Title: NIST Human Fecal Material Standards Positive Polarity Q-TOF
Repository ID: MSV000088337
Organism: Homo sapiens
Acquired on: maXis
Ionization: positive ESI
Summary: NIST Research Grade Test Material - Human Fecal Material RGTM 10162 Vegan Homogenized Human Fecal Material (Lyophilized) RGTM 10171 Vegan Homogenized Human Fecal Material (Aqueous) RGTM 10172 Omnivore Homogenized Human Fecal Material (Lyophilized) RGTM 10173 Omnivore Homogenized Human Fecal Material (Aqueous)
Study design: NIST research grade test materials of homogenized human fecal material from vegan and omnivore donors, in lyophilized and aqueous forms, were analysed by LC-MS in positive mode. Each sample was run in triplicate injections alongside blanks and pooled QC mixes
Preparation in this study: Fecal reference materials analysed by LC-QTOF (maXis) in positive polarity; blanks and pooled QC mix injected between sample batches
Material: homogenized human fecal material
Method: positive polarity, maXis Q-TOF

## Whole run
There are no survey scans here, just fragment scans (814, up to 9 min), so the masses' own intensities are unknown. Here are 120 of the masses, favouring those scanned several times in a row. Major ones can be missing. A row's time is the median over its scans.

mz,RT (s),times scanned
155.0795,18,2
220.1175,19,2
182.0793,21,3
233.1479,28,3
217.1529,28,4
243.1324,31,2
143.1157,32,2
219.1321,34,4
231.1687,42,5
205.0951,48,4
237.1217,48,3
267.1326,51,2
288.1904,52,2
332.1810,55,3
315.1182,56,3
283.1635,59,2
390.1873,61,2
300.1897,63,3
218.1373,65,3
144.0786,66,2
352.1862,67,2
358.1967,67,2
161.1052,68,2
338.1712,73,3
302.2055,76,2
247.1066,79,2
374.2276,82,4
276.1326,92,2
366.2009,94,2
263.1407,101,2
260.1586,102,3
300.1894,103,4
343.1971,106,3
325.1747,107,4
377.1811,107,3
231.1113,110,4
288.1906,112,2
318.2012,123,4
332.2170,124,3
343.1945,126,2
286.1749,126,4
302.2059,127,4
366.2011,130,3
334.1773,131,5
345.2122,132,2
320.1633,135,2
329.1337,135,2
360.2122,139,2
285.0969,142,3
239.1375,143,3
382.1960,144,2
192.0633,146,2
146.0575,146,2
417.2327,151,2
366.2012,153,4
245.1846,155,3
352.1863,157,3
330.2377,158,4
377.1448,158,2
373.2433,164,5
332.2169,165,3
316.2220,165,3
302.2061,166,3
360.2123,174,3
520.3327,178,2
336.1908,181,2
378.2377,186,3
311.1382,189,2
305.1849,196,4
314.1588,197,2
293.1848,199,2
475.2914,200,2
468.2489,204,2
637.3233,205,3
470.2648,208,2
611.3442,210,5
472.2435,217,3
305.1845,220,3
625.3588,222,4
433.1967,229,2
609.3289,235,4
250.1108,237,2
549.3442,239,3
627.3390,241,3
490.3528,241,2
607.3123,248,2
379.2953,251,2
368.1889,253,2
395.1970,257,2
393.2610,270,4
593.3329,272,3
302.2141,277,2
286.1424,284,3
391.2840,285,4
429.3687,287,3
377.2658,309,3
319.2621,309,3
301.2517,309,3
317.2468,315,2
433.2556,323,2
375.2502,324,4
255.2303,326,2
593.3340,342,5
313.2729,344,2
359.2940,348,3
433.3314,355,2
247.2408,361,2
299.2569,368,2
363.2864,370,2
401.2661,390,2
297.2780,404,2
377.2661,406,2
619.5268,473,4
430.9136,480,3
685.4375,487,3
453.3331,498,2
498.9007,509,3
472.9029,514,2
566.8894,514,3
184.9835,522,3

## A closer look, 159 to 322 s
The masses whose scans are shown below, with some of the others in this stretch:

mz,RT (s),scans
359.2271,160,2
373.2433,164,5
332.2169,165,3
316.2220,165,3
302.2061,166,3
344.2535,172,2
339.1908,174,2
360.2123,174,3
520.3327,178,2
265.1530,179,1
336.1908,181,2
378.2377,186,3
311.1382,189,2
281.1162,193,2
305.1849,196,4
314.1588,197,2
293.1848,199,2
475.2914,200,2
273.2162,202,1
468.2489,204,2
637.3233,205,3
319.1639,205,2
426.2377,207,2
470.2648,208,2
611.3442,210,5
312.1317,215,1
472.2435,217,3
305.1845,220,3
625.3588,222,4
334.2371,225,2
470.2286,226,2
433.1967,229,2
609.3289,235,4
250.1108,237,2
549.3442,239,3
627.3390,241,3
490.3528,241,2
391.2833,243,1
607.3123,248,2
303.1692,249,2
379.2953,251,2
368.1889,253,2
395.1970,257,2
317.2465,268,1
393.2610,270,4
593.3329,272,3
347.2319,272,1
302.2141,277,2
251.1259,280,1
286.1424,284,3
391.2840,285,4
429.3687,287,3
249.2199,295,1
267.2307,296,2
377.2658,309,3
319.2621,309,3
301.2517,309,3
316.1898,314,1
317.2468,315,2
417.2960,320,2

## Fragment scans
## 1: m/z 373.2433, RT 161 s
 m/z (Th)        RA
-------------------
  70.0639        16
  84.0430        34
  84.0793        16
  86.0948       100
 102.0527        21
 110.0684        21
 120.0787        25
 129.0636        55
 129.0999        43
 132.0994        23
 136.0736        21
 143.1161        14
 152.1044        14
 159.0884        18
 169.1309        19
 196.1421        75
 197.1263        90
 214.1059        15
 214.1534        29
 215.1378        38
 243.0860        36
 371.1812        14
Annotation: Likely formula C17H32N4O5 ([M+H]+, ion C17H33N4O5+). Estimated probability 0.99.
Fragment ions:
  70.0639 C4H8N+
  84.0430 C4H6NO+
  84.0793 C5H10N+
  86.0948 C5H12N+
  129.0636 C5H9N2O2+
  129.0999 C6H13N2O+
  136.0736 C8H10NO+
  143.1161 C7H15N2O+
  169.1309 C9H17N2O+
  196.1421 C10H18N3O+ loss of C7H15NO4
  197.1263 C10H17N2O2+ loss of C7H16N2O3
  214.1059 C10H16NO4+ loss of C7H17N3O
  214.1534 C10H20N3O2+ loss of C7H13NO3
  215.1378 C10H19N2O3+ loss of C7H14N2O2

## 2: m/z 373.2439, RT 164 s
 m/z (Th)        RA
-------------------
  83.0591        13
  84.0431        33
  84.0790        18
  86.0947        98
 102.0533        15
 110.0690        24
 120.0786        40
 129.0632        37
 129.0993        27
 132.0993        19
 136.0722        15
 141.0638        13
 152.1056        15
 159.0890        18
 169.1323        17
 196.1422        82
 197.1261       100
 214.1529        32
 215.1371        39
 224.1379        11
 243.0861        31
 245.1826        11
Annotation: Likely formula C17H32N4O5 ([M+H]+, ion C17H33N4O5+). Estimated probability 0.99.
Fragment ions:
  83.0591 C4H7N2+
  84.0431 C4H6NO+
  84.0790 C5H10N+
  86.0947 C5H12N+
  102.0533 C4H8NO2+
  110.0690 C5H8N3+
  129.0632 C5H9N2O2+
  141.0638 C6H9N2O2+
  152.1056 C9H14NO+
  159.0890 C10H11N2+
  169.1323 C9H17N2O+
  196.1422 C10H18N3O+ loss of C7H15NO4
  197.1261 C10H17N2O2+ loss of C7H16N2O3
  214.1529 C10H20N3O2+ loss of C7H13NO3
  215.1371 C10H19N2O3+ loss of C7H14N2O2
  224.1379 C11H18N3O2+ loss of C6H15NO3
  245.1826 C12H25N2O3+ loss of C5H8N2O2

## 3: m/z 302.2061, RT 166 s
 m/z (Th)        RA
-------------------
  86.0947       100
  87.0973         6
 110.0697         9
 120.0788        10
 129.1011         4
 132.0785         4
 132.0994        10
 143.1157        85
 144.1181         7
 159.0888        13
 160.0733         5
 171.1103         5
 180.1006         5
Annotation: Likely formula C14H27N3O4 ([M+H]+, ion C14H28N3O4+). Estimated probability 0.96.
Fragment ions:
  86.0947 C5H12N+
  110.0697 C5H8N3+ loss of C9H20O4
  129.1011 C6H13N2O+ loss of C8H15NO3
  132.0785 C9H10N+
  132.0994 C6H14NO2+ loss of C8H14N2O2
  143.1157 C7H15N2O+ loss of C7H13NO3
  159.0888 C10H11N2+
  160.0733 C10H10NO+
  171.1103 C8H15N2O2+ loss of C6H13NO2
Chance of each structure for C14H27N3O4 [M+H]+:
  Gly-Ile-Ile, CCC(C)C(NC(=O)C(NC(=O)CN)C(C)CC)C(=O)O (0.17)
  Gly-Leu-Ile, CCC(C)C(NC(=O)C(CC(C)C)NC(=O)CN)C(=O)O (0.05)
  Gly-Ile-Leu, CCC(C)C(NC(=O)CN)C(=O)NC(CC(C)C)C(=O)O (0.04)
  none of these (0.74)

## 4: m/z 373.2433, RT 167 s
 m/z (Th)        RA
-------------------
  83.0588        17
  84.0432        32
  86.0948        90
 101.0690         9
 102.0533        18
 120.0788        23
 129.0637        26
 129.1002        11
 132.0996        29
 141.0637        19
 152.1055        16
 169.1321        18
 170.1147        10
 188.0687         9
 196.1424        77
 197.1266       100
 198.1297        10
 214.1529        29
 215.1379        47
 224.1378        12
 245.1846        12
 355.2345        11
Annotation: Likely formula C17H32N4O5 ([M+H]+, ion C17H33N4O5+). Estimated probability 0.99.
Fragment ions:
  83.0588 C4H7N2+
  84.0432 C4H6NO+
  86.0948 C5H12N+
  101.0690 C4H9N2O+
  102.0533 C4H8NO2+
  129.0637 C5H9N2O2+
  129.1002 C6H13N2O+
  141.0637 C6H9N2O2+
  152.1055 C9H14NO+
  169.1321 C9H17N2O+
  188.0687 C11H10NO2+
  196.1424 C10H18N3O+ loss of C7H15NO4
  197.1266 C10H17N2O2+ loss of C7H16N2O3
  214.1529 C10H20N3O2+ loss of C7H13NO3
  215.1379 C10H19N2O3+ loss of C7H14N2O2
  224.1378 C11H18N3O2+ loss of C6H15NO3
  245.1846 C12H25N2O3+ loss of C5H8N2O2

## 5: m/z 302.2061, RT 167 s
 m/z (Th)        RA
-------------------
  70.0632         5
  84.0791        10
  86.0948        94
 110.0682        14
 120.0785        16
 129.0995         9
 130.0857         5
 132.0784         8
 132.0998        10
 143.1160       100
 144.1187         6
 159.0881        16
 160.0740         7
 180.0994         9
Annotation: Likely formula C14H27N3O4 ([M+H]+, ion C14H28N3O4+). Estimated probability 0.97.
Fragment ions:
  70.0632 C4H8N+
  84.0791 C5H10N+
  86.0948 C5H12N+
  129.0995 C6H13N2O+ loss of C8H15NO3
  130.0857 C6H12NO2+ loss of C8H16N2O2
  132.0784 C9H10N+
  132.0998 C6H14NO2+ loss of C8H14N2O2
  143.1160 C7H15N2O+ loss of C7H13NO3
  160.0740 C10H10NO+

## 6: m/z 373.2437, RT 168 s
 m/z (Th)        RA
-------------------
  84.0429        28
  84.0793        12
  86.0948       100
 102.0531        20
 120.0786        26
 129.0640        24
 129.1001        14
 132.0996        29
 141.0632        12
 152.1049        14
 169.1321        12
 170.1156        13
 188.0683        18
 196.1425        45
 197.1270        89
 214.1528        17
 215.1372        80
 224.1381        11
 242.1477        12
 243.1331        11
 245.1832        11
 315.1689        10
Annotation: Likely formula C17H32N4O5 ([M+H]+, ion C17H33N4O5+). Estimated probability 0.97.
Fragment ions:
  84.0429 C4H6NO+
  84.0793 C5H10N+
  86.0948 C5H12N+
  102.0531 C4H8NO2+
  129.0640 C5H9N2O2+
  129.1001 C6H13N2O+
  141.0632 C6H9N2O2+
  152.1049 C9H14NO+
  169.1321 C9H17N2O+
  170.1156 C9H16NO2+
  188.0683 C11H10NO2+
  196.1425 C10H18N3O+ loss of C7H15NO4
  197.1270 C10H17N2O2+ loss of C7H16N2O3
  214.1528 C10H20N3O2+ loss of C7H13NO3
  215.1372 C10H19N2O3+ loss of C7H14N2O2
  224.1381 C11H18N3O2+ loss of C6H15NO3
  242.1477 C11H20N3O3+ loss of C6H13NO2
  243.1331 C11H19N2O4+ loss of C6H14N2O
  245.1832 C12H25N2O3+ loss of C5H8N2O2

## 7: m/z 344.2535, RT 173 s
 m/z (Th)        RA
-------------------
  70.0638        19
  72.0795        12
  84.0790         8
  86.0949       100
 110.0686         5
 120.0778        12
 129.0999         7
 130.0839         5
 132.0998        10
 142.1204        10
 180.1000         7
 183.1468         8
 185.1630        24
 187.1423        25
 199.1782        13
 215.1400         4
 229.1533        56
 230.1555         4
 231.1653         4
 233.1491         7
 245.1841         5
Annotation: Likely formula C17H33N3O4 ([M+H]+, ion C17H34N3O4+). Estimated probability 0.97. Class: Polypeptides.
Fragment ions:
  70.0638 C4H8N+
  72.0795 C4H10N+
  84.0790 C5H10N+
  86.0949 C5H12N+
  129.0999 C6H13N2O+
  130.0839 C6H12NO2+
  132.0998 C6H14NO2+
  142.1204 C8H16NO+
  180.1000 C10H14NO2+
  183.1468 C10H19N2O+ loss of C7H15NO3
  185.1630 C10H21N2O+ loss of C7H13NO3
  187.1423 C9H19N2O2+ loss of C8H15NO2
  199.1782 C11H23N2O+ loss of C6H11NO3
  215.1400 C15H19O+
  229.1533 C11H21N2O3+ loss of C6H13NO
  233.1491 C10H21N2O4+ loss of C7H13N
  245.1841 C12H25N2O3+ loss of C5H9NO

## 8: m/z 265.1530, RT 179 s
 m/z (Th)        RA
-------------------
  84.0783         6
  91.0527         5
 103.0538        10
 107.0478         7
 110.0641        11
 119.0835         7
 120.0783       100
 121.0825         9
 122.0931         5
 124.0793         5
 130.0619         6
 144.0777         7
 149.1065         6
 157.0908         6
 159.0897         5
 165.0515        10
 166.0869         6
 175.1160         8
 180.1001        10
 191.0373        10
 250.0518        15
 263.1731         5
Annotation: Likely formula C14H20N2O3 ([M+H]+, ion C14H21N2O3+). Estimated probability 0.79. Class: Carboxylic acids and derivatives.
Fragment ions:
  91.0527 C7H7+ loss of C7H14N2O3
  103.0538 C8H7+ loss of C6H14N2O3
  107.0478 C7H7O+ loss of C7H14N2O2
  119.0835 C9H11+ loss of C5H10N2O3
  149.1065 C9H13N2+ loss of C5H8O3
  159.0897 C10H11N2+ loss of C4H10O3
  165.0515 C9H9O3+ loss of C5H12N2
  180.1001 C10H14NO2+ loss of C4H7NO
Chance of each structure for C14H20N2O3 [M+H]+:
  2-(butylcarbamoylamino)-3-phenylpropanoic acid, CCCCNC(=O)NC(Cc1ccccc1)C(=O)O (0.18)
  Phenamide, CC(C)(N)CC(=O)NC(Cc1ccccc1)C(=O)O (0.04)
  none of these (0.78)

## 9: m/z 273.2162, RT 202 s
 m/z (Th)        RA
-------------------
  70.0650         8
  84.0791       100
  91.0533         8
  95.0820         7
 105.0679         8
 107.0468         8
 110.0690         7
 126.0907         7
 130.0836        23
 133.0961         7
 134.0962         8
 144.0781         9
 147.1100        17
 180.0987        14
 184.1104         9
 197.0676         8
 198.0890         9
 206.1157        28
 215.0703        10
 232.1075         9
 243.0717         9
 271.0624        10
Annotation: [M+H]+ of C14H28N2O3; a weak lead is Lys-C8:0, CCCCCCCC(=O)NC(CCCCN)C(=O)O or something close to it. Estimated probability 0.58. Class: Carboxylic acids and derivatives.
Fragment ions:
  70.0650 C4H8N+
  84.0791 C5H10N+ loss of C9H19NO3
  91.0533 C7H7+
  105.0679 C8H9+
  107.0468 C7H7O+
  126.0907 C7H12NO+ loss of C7H17NO2
  130.0836 C6H12NO2+ loss of C8H17NO
  133.0961 C5H13N2O2+ loss of C9H16O
  134.0962 C9H12N+
  144.0781 C10H10N+
  147.1100 C6H15N2O2+ loss of C8H14O
Chance of each structure for C14H28N2O3 [M+H]+:
  Lys-C8:0, CCCCCCCC(=O)NC(CCCCN)C(=O)O (0.19)
  N(6)-(Octanoyl)lysine, CCCCCCCC(=O)NCCCCC(N)C(=O)O (0.12)
  CC(C)CCCCC(=O)NC(CCCCN)C(=O)O (in silico) (0.03)
  none of these (0.66)

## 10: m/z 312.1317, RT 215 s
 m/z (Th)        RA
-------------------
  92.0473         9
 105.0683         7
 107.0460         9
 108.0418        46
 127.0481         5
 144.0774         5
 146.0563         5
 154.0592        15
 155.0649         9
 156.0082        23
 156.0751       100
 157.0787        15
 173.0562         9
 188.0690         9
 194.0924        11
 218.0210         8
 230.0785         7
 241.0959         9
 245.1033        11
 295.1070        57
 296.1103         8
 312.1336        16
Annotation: Tentative composition C17H18N3O3+. This scan alone may not settle the call. Estimated probability 0.87.
Fragment ions:
  92.0473 C6H6N+
  105.0683 C8H9+
  108.0418 C6H6NO+
  127.0481 C5H7N2O2+ loss of C12H11NO
  154.0592 C6H8N3O2+ loss of C11H10O
  156.0751 C6H10N3O2+ loss of C11H8O
  188.0690 C11H10NO2+ loss of C6H8N2O
  230.0785 C13H12NO3+ loss of C4H6N2
  241.0959 C14H13N2O2+ loss of C3H5NO
  295.1070 C17H15N2O3+ loss of NH3
  312.1336 C17H18N3O3+ (precursor)

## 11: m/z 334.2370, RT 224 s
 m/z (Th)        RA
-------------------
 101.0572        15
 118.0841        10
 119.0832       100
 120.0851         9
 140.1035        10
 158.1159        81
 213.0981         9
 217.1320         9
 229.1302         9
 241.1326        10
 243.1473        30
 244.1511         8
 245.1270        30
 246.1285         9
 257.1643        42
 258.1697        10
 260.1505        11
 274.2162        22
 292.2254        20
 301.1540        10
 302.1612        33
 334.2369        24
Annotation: Tentative composition C20H32NO3+. This scan alone may not settle the call. Estimated probability 0.82.
Fragment ions:
  118.0841 C5H12NO2+
  119.0832 C9H11+
  158.1159 C8H16NO2+ loss of C12H16O
  274.2162 C18H28NO+ loss of C2H4O2
  292.2254 C18H30NO2+ loss of C2H2O
  334.2369 C20H32NO3+ (precursor)

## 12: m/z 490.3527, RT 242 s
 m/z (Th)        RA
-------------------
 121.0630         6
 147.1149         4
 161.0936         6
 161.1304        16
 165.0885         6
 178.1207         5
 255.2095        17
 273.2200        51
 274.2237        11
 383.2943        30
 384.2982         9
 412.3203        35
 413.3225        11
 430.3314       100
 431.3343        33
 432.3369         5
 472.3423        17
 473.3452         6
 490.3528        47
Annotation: Likely formula C29H47NO5 ([M+H]+, ion C29H48NO5+). Estimated probability 0.94. Class: Steroids and steroid derivatives.
Fragment ions:
  121.0630 C8H9O+
  147.1149 C11H15+
  161.0936 C11H13O+
  161.1304 C12H17+
  165.0885 C10H13O2+
  178.1207 C11H16NO+
  255.2095 C19H27+
  273.2200 C19H29O+
  383.2943 C26H39O2+ loss of C3H9NO3
  412.3203 C27H42NO2+ loss of C2H6O3
  430.3314 C27H44NO3+ loss of C2H4O2
  472.3423 C29H46NO4+ loss of H2O
  490.3528 C29H48NO5+ (precursor)
Chance of each structure for C29H47NO5 [M+H]+:
  CC(=O)OC1CC(CO)CNC12OC1CC3C4CCC5CC(O)CCC5(C)C4CCC3(C)C1C2C (in silico) (0.15)
  CC(=O)OC1CCC2(C)C(CCC3C2CCC2(C)C3CC3OC4(NCC(CO)CC4O)C(C)C32)C1 (in silico) (0.03)
  none of these (0.82)

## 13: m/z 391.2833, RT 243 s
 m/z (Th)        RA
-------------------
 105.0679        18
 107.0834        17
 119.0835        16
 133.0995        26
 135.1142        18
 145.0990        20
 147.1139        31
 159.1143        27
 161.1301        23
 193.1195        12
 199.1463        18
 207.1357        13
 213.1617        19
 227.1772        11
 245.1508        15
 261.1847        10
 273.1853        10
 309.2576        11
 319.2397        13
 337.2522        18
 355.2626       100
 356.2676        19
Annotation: Likely formula C24H38O4 ([M+H]+, ion C24H39O4+). Estimated probability 0.79.
Fragment ions:
  105.0679 C8H9+
  107.0834 C8H11+
  119.0835 C9H11+
  133.0995 C10H13+
  135.1142 C10H15+
  145.0990 C11H13+
  147.1139 C11H15+
  159.1143 C12H15+
  161.1301 C12H17+
  193.1195 C12H17O2+ loss of C12H22O2
  199.1463 C15H19+ loss of C9H20O4
  207.1357 C13H19O2+ loss of C11H20O2
  213.1617 C16H21+ loss of C8H18O4
  227.1772 C17H23+ loss of C7H16O4
  245.1508 C16H21O2+ loss of C8H18O2
  261.1847 C17H25O2+ loss of C7H14O2
  309.2576 C23H33+
  319.2397 C24H31+
  337.2522 C24H33O+ loss of 3 H2O
  355.2626 C24H35O2+ loss of 2 H2O
Chance of each structure:
  CC(CCC(=O)O)C1CCC2C3CC(=O)C4CC(O)CCC4(C)C3CCC12C as [M+H]+ (0.16)
  3beta,7beta-Dihydroxychol-5-en-24-oic Acid, CC(CCC(=O)O)C1CCC2C3C(O)C=C4CC(O)CCC4(C)C3CCC12C as [M+H]+ (0.06)
  Muricholic acid, CC(CCC(=O)O)C1CCC2C3C(O)C(O)C4CC(O)CCC4(C)C3CCC12C as [M+H-H2O]+ (0.04)
  12alpha-hydroxy-3-oxo-5beta-cholan-24-oate, CC(CCC(=O)O)C1CCC2C3CCC4CC(=O)CCC4(C)C3CC(O)C12C as [M+H]+ (0.04)
  none of these (0.70)

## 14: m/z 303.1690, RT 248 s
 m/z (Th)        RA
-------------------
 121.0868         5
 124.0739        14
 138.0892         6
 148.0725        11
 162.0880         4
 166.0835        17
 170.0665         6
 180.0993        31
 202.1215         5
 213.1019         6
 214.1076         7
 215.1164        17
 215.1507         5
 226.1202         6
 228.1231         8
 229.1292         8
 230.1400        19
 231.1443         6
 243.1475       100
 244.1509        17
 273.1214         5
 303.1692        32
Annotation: Ion formula C17H23N2O3+; adduct and structure open. Estimated probability 1.00. Class: Tetrapyrroles and derivatives.
Fragment ions:
  124.0739 C7H10NO+ loss of C10H13NO2
  138.0892 C8H12NO+ loss of C9H11NO2
  166.0835 C9H12NO2+ loss of C8H11NO
  180.0993 C10H14NO2+ loss of C7H9NO
  202.1215 C13H16NO+ loss of C4H7NO2
  213.1019 C13H13N2O+ loss of C4H10O2
  215.1164 C13H15N2O+ loss of C4H8O2
  215.1507 C14H19N2+ loss of C3H4O3
  226.1202 C15H16NO+ loss of C2H7NO2
  229.1292 C14H17N2O+ loss of C3H6O2
  243.1475 C15H19N2O+ loss of C2H4O2
  273.1214 C15H17N2O3+ loss of C2H6
  303.1692 C17H23N2O3+ (precursor)

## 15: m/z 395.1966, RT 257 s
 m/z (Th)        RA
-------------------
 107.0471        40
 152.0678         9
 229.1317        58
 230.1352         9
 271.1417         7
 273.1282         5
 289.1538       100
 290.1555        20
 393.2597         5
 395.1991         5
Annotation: Likely formula C23H26N2O4 ([M+H]+, ion C23H27N2O4+). Estimated probability 0.96.
Fragment ions:
  107.0471 C7H7O+
  152.0678 C8H10NO2+
  229.1317 C14H17N2O+ loss of C9H10O3
  271.1417 C16H19N2O2+ loss of C7H8O2

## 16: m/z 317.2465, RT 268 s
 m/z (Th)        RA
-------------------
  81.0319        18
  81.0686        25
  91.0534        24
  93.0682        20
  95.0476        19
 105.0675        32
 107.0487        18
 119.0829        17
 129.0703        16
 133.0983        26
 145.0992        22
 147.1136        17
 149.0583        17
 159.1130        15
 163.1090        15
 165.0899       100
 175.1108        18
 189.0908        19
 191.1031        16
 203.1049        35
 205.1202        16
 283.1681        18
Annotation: Ion formula C21H33O2+; adduct and structure open. Estimated probability 0.99.
Fragment ions:
  81.0319 C5H5O+
  81.0686 C6H9+
  91.0534 C7H7+
  93.0682 C7H9+
  95.0476 C6H7O+
  105.0675 C8H9+
  107.0487 C7H7O+
  119.0829 C9H11+ loss of C12H22O2
  145.0992 C11H13+ loss of C10H20O2
  149.0583 C9H9O2+ loss of C12H24
  163.1090 C11H15O+ loss of C10H18O
  165.0899 C10H13O2+ loss of C11H20
  175.1108 C12H15O+ loss of C9H18O
  189.0908 C12H13O2+ loss of C9H20
  191.1031 C12H15O2+ loss of C9H18
  203.1049 C13H15O2+ loss of C8H18
  205.1202 C13H17O2+ loss of C8H16

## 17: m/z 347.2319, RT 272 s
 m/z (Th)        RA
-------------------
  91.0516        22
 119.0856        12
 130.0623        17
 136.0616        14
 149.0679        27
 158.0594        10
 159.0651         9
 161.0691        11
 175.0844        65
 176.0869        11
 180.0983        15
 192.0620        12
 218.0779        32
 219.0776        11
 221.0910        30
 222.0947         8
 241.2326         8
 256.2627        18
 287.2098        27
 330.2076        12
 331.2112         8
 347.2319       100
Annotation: Likely formula C20H30N2O3 ([M+H]+, ion C20H31N2O3+). Estimated probability 0.76.
Fragment ions:
  119.0856 C9H11+
  158.0594 C10H8NO+ loss of C10H23NO2
  161.0691 C9H9N2O+ loss of C11H22O2
  175.0844 C10H11N2O+ loss of C10H20O2
  192.0620 C10H10NO3+ loss of C10H21N
  218.0779 C12H12NO3+ loss of C8H19N
  221.0910 C11H13N2O3+ loss of C9H18
  287.2098 C18H27N2O+ loss of C2H4O2
  347.2319 C20H31N2O3+ (precursor)

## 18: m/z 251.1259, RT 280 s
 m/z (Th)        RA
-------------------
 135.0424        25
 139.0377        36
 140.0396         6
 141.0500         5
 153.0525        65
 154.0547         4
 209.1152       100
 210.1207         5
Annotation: Ion formula C14H19O4+; adduct and structure open. May be an in-source fragment. Estimated probability 1.00.
Fragment ions:
  135.0424 C8H7O2+ loss of C6H12O2
  139.0377 C7H7O3+ loss of C7H12O
  153.0525 C8H9O3+ loss of C6H10O
  209.1152 C12H17O3+ loss of C2H2O

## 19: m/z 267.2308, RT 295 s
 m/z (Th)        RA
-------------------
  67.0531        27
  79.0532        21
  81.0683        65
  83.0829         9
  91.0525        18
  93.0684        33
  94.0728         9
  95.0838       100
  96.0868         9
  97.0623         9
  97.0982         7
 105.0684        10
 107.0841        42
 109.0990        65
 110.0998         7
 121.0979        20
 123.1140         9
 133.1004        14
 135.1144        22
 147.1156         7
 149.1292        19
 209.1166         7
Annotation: Ion formula C17H31O2+; adduct and structure open. Estimated probability 0.99.
Fragment ions:
  67.0531 C5H7+
  79.0532 C6H7+ loss of C11H24O2
  81.0683 C6H9+ loss of C11H22O2
  91.0525 C7H7+
  93.0684 C7H9+ loss of C10H22O2
  95.0838 C7H11+ loss of C10H20O2
  97.0623 C6H9O+ loss of C11H22O
  105.0684 C8H9+
  107.0841 C8H11+ loss of C9H20O2
  109.0990 C8H13+ loss of C9H18O2
  133.1004 C10H13+
  135.1144 C10H15+ loss of C7H16O2

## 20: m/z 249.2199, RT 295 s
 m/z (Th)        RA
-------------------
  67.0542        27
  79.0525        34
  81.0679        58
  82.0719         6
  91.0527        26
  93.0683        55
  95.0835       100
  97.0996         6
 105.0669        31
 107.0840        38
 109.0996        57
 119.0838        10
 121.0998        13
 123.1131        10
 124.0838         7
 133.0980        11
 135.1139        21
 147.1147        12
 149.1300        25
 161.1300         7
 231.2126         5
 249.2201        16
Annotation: Ion formula C17H29O+; adduct and structure open. Estimated probability 1.00.
Fragment ions:
  67.0542 C5H7+ loss of C12H22O
  79.0525 C6H7+ loss of C11H22O
  81.0679 C6H9+ loss of C11H20O
  91.0527 C7H7+ loss of C10H22O
  93.0683 C7H9+ loss of C10H20O
  95.0835 C7H11+ loss of C10H18O
  97.0996 C7H13+ loss of C10H16O
  107.0840 C8H11+ loss of C9H18O
  109.0996 C8H13+ loss of C9H16O
  119.0838 C9H11+ loss of C8H18O
  121.0998 C9H13+ loss of C8H16O
  147.1147 C11H15+ loss of C6H14O
  149.1300 C11H17+ loss of C6H12O
  161.1300 C12H17+ loss of C5H12O
  249.2201 C17H29O+ (precursor)

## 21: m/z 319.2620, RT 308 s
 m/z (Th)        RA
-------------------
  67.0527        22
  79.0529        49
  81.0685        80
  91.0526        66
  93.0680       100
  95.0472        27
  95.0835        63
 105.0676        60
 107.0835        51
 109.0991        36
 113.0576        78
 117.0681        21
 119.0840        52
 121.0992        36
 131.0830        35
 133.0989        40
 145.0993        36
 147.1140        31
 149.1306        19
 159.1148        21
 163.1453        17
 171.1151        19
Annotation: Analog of *OCC1CO1 with * = one 20:4 acyl chain; mass difference -42.0106, -C2H2O. So [M+H]+ of C21H34O2. The formula is firmer than the structure.
Fragment ions:
  67.0527 C5H7+
  79.0529 C6H7+
  81.0685 C6H9+
  91.0526 C7H7+
  93.0680 C7H9+
  95.0472 C6H7O+
  95.0835 C7H11+
  105.0676 C8H9+
  107.0835 C8H11+
  109.0991 C8H13+
  117.0681 C9H9+
  119.0840 C9H11+
  121.0992 C9H13+ loss of C12H22O2
  131.0830 C10H11+ loss of C11H24O2
  133.0989 C10H13+ loss of C11H22O2
  145.0993 C11H13+ loss of C10H22O2
  147.1140 C11H15+ loss of C10H20O2
  159.1148 C12H15+ loss of C9H20O2
  163.1453 C12H19+ loss of C9H16O2
  171.1151 C13H15+

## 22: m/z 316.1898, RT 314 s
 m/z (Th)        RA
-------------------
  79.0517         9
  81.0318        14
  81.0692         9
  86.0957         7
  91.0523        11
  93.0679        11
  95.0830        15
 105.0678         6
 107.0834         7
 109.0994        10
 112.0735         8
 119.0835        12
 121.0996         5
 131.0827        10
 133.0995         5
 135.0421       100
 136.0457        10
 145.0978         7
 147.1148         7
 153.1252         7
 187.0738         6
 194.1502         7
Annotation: Ion formula C19H26NO3+; adduct and structure open. Estimated probability 0.99. Class: Benzodioxoles.
Fragment ions:
  81.0318 C5H5O+
  81.0692 C6H9+
  86.0957 C5H12N+
  91.0523 C7H7+
  93.0679 C7H9+
  105.0678 C8H9+
  107.0834 C8H11+
  109.0994 C8H13+
  112.0735 C6H10NO+
  119.0835 C9H11+ loss of C10H15NO3
  121.0996 C9H13+ loss of C10H13NO3
  133.0995 C10H13+ loss of C9H13NO3
  135.0421 C8H7O2+ loss of C11H19NO
  147.1148 C11H15+ loss of C8H11NO3
  153.1252 C10H17O+ loss of C9H9NO2
  187.0738 C12H11O2+ loss of C7H15NO
  194.1502 C12H20NO+ loss of C7H6O2

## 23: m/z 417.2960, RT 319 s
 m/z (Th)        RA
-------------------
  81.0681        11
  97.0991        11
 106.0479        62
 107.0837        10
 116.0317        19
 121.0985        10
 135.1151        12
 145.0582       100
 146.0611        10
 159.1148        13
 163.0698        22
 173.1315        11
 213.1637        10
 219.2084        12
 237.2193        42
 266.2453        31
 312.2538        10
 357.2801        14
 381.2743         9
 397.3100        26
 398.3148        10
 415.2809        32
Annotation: Likely formula C21H40N2O6 ([M+H]+, ion C21H41N2O6+). Estimated probability 0.96. Class: Carboxylic acids and derivatives.
Fragment ions:
  81.0681 C6H9+
  97.0991 C7H13+
  106.0479 C3H8NO3+
  107.0837 C8H11+
  116.0317 C4H6NO3+
  121.0985 C9H13+
  135.1151 C10H15+
  145.0582 C5H9N2O3+
  159.1148 C12H15+
  163.0698 C5H11N2O4+
  173.1315 C13H17+
  213.1637 C16H21+
  219.2084 C16H27+ loss of C5H14N2O6
  237.2193 C16H29O+ loss of C5H12N2O5
  266.2453 C17H32NO+ loss of C4H9NO5
  381.2743 C21H37N2O4+ loss of 2 H2O
Chance of each structure for C21H40N2O6 [M+H]+:
  CCCCCCCCCCCCCC(O)CC(=O)NCC(=O)NC(CO)C(=O)O (in silico) (0.13)
  CC(C)CCCCCCCCCCC(O)CC(=O)NCC(=O)NC(CO)C(=O)O (in silico) (0.07)
  none of these (0.80)

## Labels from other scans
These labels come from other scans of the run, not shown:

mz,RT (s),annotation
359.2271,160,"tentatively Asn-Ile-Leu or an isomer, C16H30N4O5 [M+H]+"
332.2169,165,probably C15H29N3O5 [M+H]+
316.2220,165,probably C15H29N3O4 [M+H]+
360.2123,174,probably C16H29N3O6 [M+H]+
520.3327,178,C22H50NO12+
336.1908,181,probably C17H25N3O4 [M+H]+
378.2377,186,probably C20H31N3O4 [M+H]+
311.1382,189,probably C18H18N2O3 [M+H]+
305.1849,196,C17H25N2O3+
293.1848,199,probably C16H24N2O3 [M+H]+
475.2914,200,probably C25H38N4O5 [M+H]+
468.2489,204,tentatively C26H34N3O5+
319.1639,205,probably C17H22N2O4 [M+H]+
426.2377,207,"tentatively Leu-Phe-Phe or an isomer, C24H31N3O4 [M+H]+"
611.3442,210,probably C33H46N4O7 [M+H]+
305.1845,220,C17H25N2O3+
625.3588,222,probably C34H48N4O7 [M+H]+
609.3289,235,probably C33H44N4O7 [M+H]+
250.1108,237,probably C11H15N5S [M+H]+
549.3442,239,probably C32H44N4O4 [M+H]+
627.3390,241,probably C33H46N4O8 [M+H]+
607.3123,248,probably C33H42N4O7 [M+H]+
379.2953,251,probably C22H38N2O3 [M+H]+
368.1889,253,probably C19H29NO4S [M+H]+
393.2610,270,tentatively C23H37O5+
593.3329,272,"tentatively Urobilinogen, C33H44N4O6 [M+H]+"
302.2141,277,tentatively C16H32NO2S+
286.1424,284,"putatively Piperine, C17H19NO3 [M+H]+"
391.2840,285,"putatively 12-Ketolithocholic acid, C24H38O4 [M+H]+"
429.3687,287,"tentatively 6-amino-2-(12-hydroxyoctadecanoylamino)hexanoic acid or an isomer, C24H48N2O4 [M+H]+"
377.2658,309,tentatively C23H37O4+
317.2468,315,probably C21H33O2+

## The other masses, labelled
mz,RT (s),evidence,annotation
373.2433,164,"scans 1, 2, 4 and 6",probably C17H32N4O5 [M+H]+
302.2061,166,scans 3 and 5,probably C14H27N3O4 [M+H]+
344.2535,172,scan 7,probably C17H33N3O4 [M+H]+
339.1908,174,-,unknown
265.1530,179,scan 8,probably C14H20N2O3 [M+H]+
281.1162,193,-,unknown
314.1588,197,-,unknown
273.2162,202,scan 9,"tentatively Lys-C8:0 or an isomer, C14H28N2O3 [M+H]+"
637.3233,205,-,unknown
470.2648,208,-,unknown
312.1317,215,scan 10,tentatively C17H18N3O3+
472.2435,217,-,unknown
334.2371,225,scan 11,tentatively C20H32NO3+
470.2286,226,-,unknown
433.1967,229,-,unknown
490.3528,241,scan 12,probably C29H47NO5 [M+H]+
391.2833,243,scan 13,probably C24H38O4 [M+H]+
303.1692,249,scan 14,C17H23N2O3+
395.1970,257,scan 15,probably C23H26N2O4 [M+H]+
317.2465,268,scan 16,C21H33O2+
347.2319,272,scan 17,probably C20H30N2O3 [M+H]+
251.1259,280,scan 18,C14H19O4+
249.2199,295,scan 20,C17H29O+
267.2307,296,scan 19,C17H31O2+
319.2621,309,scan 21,probably C21H34O2 [M+H]+
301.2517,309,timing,probably [M+H-H2O]+ of the molecule that gives 319.2621 (C21H34O2)
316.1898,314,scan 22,C19H26NO3+
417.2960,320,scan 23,probably C21H40N2O6 [M+H]+

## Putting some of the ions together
- At 309 s, 2 masses probably come from one molecule, C21H34O2: 319.2621 [M+H]+ and 301.2517 [M+H-H2O]+.